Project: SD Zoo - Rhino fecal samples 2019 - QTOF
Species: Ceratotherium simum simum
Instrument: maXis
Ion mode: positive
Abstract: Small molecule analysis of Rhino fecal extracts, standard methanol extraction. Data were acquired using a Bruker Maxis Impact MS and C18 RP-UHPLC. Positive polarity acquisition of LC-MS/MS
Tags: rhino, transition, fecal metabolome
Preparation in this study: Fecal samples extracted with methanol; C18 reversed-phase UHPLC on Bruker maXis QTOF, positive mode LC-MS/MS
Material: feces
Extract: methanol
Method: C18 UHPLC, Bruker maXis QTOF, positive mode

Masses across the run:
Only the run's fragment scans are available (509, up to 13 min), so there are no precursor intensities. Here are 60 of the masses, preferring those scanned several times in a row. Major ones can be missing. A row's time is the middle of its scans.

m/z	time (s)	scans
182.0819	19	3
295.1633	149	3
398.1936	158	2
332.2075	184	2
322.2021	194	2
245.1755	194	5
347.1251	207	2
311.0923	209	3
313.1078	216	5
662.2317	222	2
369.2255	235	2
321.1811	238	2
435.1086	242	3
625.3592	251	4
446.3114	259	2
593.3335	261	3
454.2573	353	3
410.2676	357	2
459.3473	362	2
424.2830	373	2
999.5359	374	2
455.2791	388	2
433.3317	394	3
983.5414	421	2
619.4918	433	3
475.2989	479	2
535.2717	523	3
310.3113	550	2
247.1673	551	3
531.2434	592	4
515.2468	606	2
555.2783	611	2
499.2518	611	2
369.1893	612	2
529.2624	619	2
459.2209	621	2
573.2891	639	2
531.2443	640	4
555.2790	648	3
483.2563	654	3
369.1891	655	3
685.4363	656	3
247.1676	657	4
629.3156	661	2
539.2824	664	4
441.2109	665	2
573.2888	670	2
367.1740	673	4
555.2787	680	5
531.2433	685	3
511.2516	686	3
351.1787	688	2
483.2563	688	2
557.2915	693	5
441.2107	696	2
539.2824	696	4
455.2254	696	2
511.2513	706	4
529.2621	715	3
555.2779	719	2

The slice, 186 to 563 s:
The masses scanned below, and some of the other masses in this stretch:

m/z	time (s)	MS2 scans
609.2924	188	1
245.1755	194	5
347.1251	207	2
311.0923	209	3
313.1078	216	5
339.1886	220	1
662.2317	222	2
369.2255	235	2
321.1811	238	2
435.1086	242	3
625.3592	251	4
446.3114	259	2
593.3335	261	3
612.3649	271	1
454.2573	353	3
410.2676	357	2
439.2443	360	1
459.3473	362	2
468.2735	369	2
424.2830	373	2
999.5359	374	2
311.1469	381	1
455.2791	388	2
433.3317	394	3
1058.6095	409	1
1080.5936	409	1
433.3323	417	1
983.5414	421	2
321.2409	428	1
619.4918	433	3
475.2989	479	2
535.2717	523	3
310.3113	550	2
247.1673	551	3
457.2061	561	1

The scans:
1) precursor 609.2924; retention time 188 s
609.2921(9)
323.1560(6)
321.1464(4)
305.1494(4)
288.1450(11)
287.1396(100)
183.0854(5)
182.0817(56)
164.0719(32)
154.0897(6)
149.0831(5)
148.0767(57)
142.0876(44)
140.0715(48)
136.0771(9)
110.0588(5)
Ranked ion formulas (unconfirmed): C26H45N2O14+, score 0.10.

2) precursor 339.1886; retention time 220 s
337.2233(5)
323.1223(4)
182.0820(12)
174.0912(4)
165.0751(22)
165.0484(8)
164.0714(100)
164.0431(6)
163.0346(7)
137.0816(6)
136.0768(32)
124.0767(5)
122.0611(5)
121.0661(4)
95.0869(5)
Fragments with one fitting formula: 95.0869 C7H11+. Ranked ion formulas (unconfirmed): C17H27N2O5+, score 0.12.

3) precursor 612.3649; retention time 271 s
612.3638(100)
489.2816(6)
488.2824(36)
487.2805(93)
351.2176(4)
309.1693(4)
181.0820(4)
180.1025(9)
Ranked ion formulas (unconfirmed): C34H50N3O7+, score 0.17.

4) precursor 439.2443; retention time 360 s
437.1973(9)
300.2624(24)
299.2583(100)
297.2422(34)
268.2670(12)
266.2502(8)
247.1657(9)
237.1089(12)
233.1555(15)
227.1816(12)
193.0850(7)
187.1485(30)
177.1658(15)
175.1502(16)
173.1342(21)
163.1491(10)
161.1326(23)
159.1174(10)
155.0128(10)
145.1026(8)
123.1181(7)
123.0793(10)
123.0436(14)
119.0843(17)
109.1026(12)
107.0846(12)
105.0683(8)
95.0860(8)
Fragments with one fitting formula: 123.1181 C9H15+, 109.1026 C8H13+. Ranked ion formulas (unconfirmed): C22H35N2O7+, score 0.17.

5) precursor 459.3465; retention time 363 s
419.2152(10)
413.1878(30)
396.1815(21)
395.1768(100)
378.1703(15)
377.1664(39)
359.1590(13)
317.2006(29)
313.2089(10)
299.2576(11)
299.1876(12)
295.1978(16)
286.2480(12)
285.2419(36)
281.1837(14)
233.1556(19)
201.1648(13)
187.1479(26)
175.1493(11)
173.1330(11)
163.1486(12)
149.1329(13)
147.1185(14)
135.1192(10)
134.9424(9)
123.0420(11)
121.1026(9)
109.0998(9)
Likely formula C29H46O4 ([M+H]+, ion C29H47O4+). Much of the strong signal is not assigned to this ion.

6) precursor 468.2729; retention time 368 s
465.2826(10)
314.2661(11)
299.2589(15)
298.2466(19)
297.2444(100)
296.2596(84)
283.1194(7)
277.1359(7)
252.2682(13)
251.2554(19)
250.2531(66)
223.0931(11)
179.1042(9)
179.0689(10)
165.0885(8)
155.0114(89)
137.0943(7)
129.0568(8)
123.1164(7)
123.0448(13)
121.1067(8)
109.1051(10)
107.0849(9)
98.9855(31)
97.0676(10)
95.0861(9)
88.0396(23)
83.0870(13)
Tentatively the lipid LPS O-15:1 (C21H42NO8P, [M+H]+).
Peak formulas, by exact mass: m/z 83.0870 C6H11+; m/z 88.0396 C3H6NO2+; m/z 95.0861 C7H11+; m/z 98.9855 H4O4P+; m/z 107.0849 C8H11+; m/z 123.1164 C9H15+; m/z 129.0568 C6H9O3+; m/z 155.0114 C3H8O5P+; m/z 250.2531 C17H32N+; m/z 252.2682 C17H34N+; m/z 296.2596 C18H34NO2+ loss of C3H9O6P; m/z 297.2444 C18H33O3+ loss of C3H10NO5P; m/z 299.2589 C18H35O3+ loss of C3H8NO5P

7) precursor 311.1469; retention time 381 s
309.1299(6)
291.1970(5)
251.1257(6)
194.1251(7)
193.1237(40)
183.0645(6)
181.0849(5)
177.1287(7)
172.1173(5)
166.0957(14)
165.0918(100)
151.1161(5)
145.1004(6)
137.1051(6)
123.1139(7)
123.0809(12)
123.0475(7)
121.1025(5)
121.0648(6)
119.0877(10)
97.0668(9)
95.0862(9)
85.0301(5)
Fragments with one fitting formula: 121.1025 C9H13+, 85.0301 C4H5O2+.

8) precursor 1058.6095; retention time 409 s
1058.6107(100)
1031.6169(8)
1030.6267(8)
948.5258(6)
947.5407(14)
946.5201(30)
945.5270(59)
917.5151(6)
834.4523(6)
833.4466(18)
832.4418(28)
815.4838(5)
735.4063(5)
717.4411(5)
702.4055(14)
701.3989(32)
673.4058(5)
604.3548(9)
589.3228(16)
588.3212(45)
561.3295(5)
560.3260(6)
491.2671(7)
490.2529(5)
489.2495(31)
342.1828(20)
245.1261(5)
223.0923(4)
Likely formula C56H83N9O9S ([M+H]+, ion C56H84N9O9S+). Likely class: Carboxylic acids and derivatives.
Chance of each structure for C56H83N9O9S [M+H]+: 0.47 Cyclolinopeptide B, CCC(C)C1NC(=O)C(C(C)C)NC(=O)C(Cc2ccccc2)NC(=O)C(Cc2ccccc2)NC(=O)C2CCCN2C(=O)C2CCCN2C(=O)C(C(C)CC)NC(=O)C(CC(C)C)NC(=O)C(CCSC)NC1=O; 0.13 CCC(C)C1NC(=O)C(CCSC)NC(=O)C(C(C)CC)NC(=O)C(C(C)C)NC(=O)C(Cc2ccccc2)NC(=O)C(Cc2ccccc2)NC(=O)C2CCCN2C(=O)C2CCCN2C(=O)C(C(C)CC)NC1=O; 0.40 other
Peak formulas, by exact mass: m/z 1030.6267 C55H84N9O8S+ loss of CO; m/z 1031.6169 C55H83N8O9S+ loss of HCN; m/z 1058.6107 C56H84N9O9S+ (precursor)

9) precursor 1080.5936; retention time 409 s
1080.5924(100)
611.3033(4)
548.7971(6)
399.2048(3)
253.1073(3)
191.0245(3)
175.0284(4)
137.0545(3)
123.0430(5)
Comes out with scan 8, and together they fit one molecule, C56H83N9O9S, as [M+H]+ there and [M+Na]+ here. The ion is then C56H83N9NaO9S+.

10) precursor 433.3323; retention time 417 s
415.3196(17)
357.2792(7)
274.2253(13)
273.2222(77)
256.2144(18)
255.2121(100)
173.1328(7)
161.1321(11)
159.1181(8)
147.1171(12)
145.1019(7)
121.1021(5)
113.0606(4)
[M+H]+ of C27H44O4; a weak lead is Barbourgenin, CC1C2C(CC3C4CCC5CC(O)CCC5(C)C4CCC32C)OC12CCC(CO)CO2 or something close to it.
Peak formulas, by exact mass: m/z 113.0606 C6H9O2+; m/z 121.1021 C9H13+; m/z 145.1019 C11H13+; m/z 147.1171 C11H15+; m/z 159.1181 C12H15+; m/z 161.1321 C12H17+; m/z 173.1328 C13H17+; m/z 255.2121 C19H27+ loss of C8H18O4; m/z 273.2222 C19H29O+ loss of C8H16O3; m/z 357.2792 C24H37O2+ loss of C3H8O2; m/z 415.3196 C27H43O3+ loss of H2O

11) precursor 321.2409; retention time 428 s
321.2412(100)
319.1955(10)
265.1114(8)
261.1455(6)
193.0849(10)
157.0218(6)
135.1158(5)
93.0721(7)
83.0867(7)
Ion formula probably C20H33O3+. This scan alone may not settle the call.

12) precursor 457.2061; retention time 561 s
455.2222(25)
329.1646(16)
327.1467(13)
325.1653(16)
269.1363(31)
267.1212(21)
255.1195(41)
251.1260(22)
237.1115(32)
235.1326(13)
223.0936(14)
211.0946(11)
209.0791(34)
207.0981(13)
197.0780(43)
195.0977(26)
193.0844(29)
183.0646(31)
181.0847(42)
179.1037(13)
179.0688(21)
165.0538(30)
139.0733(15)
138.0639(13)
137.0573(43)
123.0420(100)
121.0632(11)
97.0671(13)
Losses from the precursor: C5H8O4 to 325.1653. Fragments with one fitting formula: 97.0671 C6H9O+.

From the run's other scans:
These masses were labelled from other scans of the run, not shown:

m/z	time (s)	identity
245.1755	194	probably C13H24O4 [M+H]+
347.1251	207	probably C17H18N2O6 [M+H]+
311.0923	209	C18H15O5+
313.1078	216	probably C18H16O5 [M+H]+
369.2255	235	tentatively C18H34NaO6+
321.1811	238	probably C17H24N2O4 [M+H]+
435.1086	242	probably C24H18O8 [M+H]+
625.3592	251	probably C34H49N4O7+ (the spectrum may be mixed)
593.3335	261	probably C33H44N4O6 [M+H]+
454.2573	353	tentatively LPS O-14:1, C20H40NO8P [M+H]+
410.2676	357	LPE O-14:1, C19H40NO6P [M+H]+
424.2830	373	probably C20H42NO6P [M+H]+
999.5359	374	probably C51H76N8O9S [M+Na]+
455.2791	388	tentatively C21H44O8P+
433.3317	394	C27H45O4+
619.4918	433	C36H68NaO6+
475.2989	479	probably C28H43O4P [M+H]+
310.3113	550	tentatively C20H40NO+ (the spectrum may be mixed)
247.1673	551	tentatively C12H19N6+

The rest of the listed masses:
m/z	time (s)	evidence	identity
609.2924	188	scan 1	no label
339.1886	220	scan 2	no label
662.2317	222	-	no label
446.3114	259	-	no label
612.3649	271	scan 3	no label
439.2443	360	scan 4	no label
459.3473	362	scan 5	probably C29H46O4 [M+H]+ (the spectrum may be mixed)
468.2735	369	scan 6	tentatively LPS O-15:1, C21H42NO8P [M+H]+
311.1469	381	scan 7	no label
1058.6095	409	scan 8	probably C56H83N9O9S [M+H]+
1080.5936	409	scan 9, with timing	probably [M+Na]+ of the molecule that gives 1058.6095 (C56H83N9O9S)
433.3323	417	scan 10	tentatively Barbourgenin or an isomer, C27H44O4 [M+H]+
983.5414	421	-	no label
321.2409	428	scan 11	tentatively C20H33O3+
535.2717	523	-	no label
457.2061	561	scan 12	no label

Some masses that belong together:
- At 409 s, 2 masses probably come from one molecule, C56H83N9O9S: 1058.6095 [M+H]+ and 1080.5936 [M+Na]+.